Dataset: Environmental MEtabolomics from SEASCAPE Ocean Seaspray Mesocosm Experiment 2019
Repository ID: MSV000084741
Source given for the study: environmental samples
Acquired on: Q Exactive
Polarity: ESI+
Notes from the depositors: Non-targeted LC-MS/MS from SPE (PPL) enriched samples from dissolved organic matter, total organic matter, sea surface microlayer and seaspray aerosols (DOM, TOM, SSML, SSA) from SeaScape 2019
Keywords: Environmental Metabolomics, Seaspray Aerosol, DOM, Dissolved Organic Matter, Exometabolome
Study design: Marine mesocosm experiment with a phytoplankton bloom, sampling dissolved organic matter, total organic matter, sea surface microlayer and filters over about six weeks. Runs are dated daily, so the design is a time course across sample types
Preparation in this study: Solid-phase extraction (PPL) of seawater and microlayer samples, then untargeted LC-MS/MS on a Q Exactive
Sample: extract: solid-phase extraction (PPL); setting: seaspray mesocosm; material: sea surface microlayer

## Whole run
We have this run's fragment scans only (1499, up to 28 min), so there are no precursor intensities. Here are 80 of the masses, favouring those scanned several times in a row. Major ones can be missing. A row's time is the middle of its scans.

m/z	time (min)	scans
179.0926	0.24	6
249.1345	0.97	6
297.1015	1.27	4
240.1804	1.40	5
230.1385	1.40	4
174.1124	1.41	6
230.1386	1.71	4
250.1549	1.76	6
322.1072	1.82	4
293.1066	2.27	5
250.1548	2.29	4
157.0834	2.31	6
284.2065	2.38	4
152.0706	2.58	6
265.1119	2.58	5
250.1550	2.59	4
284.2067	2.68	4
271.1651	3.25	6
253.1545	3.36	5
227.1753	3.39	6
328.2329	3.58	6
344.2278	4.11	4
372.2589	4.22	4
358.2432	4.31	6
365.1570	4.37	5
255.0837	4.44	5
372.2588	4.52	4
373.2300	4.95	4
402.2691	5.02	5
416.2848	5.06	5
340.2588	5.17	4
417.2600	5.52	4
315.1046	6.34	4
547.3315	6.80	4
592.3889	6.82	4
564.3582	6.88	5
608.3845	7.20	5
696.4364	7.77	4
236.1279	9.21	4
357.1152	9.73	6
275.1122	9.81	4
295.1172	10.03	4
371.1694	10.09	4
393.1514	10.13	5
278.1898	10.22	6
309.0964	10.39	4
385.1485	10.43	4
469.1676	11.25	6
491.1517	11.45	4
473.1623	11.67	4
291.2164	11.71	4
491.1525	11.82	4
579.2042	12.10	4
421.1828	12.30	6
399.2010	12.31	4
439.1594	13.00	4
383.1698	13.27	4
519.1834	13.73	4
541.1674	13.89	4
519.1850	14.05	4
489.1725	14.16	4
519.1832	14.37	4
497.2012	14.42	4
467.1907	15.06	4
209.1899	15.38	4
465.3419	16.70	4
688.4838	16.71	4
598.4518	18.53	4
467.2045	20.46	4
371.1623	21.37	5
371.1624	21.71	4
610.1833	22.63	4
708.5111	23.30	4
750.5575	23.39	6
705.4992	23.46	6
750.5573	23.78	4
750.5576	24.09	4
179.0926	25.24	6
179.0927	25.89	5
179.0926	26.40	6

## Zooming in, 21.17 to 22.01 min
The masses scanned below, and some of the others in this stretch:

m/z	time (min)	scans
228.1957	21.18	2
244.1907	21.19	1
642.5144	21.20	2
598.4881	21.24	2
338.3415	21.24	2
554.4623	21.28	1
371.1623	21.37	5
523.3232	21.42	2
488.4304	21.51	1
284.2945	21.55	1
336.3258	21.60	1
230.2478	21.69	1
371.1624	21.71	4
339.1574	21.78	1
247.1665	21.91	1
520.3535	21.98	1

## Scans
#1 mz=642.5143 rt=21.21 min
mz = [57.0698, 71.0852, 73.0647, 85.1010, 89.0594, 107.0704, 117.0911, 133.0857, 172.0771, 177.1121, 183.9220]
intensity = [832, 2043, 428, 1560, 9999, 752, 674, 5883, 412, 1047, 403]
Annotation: Assigned product ions: 177.1121 C8H17O4+, 133.0857 C6H13O3+, 89.0594 C4H9O2+, 85.1010 C6H13+, 71.0852 C5H11+, 57.0698 C4H9+. [M+NH4]+ of C33H68O10; a weak lead is CCCCCCCCCCCCCCCOCCOCCOCCOCCOCCOCCOCCOCCOCCO or something close to it. Confidence 0.56.

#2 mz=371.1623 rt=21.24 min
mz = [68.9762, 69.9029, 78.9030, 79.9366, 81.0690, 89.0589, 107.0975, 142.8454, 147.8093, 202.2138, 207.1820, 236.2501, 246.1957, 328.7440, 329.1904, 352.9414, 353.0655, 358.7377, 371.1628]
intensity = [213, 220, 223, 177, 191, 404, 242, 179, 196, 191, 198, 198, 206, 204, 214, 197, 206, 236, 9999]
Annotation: Reads as siloxane background ion. This scan alone may not settle the call. Confidence 0.93.

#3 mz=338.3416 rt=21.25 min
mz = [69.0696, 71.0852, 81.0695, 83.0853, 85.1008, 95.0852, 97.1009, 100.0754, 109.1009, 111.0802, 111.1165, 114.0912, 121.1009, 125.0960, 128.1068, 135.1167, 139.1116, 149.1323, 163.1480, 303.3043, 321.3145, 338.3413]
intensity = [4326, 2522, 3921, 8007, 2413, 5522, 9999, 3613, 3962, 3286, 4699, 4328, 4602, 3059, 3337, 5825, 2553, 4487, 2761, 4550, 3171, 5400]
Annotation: Likely formula C22H43NO ([M+H]+, ion C22H44NO+). Confidence 0.97.

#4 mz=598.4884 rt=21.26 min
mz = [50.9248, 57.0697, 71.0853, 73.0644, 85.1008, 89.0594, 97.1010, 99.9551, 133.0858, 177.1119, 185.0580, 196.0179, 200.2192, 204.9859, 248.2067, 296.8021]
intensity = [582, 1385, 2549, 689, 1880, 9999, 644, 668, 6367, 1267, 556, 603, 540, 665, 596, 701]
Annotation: [M+NH4]+ of C31H64O9; a weak lead is CCCCCCCCCCCCCCCOCCOCCOCCOCCOCCOCCOCCOCCO or something close to it. Confidence 0.62.

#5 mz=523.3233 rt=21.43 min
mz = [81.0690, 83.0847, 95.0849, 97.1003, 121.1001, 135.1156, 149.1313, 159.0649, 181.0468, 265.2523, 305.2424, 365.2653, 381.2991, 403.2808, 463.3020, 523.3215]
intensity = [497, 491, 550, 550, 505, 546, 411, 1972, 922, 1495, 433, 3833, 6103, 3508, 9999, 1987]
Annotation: Fragments: 463.3020 C25H44NaO6+, 403.2808 C23H40NaO4+, 381.2991 C23H41O4+, 365.2653 C20H38NaO4+. Likely formula C27H48O8 ([M+Na]+, ion C27H48NaO8+). Confidence 0.98.

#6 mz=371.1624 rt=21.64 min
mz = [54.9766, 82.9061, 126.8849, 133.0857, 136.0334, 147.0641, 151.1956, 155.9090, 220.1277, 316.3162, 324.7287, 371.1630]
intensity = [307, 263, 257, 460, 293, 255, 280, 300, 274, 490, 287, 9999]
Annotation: Reads as siloxane background ion. This scan alone may not settle the call. Confidence 0.93.

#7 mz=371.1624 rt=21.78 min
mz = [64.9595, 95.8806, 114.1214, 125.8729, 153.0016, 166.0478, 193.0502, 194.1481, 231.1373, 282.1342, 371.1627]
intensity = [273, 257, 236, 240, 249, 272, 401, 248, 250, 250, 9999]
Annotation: Reads as siloxane background ion. This scan alone may not settle the call. Confidence 0.93.

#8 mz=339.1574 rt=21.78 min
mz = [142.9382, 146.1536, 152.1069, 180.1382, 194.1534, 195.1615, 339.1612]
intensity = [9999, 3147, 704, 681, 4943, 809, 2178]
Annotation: Low-mass fragments fit 152.1069 C9H14NO+, 146.1536 C8H20NO+.

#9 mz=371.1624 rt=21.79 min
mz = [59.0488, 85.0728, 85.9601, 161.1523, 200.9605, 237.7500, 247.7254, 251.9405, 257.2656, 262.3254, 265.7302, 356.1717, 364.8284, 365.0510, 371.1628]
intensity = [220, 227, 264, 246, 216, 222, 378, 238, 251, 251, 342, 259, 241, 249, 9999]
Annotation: Reads as siloxane background ion. This scan alone may not settle the call. Confidence 0.93.

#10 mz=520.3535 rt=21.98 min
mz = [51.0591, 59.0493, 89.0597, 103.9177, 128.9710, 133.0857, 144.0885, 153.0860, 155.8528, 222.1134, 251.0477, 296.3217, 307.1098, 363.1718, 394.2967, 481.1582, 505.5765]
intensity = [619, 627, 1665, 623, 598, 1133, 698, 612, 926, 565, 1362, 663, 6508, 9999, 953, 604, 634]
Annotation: Peaks explained: 363.1718 C20H28O4P+, 59.0493 C3H7O+. [M+NH4]+ of C30H47O4P; best candidate, uncertain: bis(2,4-ditert-butylphenyl) ethyl phosphate, CCOP(=O)(Oc1ccc(C(C)(C)C)cc1C(C)(C)C)Oc1ccc(C(C)(C)C)cc1C(C)(C)C.

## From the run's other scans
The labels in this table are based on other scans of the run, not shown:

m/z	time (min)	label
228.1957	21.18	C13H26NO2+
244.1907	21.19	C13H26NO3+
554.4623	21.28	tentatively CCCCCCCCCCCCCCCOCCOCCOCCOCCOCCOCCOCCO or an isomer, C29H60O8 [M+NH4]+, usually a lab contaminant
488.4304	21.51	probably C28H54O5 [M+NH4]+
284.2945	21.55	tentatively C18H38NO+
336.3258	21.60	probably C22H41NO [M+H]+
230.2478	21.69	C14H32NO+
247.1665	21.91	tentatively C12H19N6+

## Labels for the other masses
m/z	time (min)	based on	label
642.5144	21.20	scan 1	tentatively CCCCCCCCCCCCCCCOCCOCCOCCOCCOCCOCCOCCOCCOCCO or an isomer, C33H68O10 [M+NH4]+, usually a lab contaminant
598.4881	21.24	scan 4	tentatively CCCCCCCCCCCCCCCOCCOCCOCCOCCOCCOCCOCCOCCO or an isomer, C31H64O9 [M+NH4]+, usually a lab contaminant
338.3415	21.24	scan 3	probably C22H43NO [M+H]+
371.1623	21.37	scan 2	probably a siloxane background ion
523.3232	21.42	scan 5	probably C27H48O8 [M+Na]+
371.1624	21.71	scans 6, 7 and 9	probably a siloxane background ion
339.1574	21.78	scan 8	not assigned
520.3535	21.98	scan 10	tentatively bis(2,4-ditert-butylphenyl) ethyl phosphate, C30H47O4P [M+NH4]+, usually a lab contaminant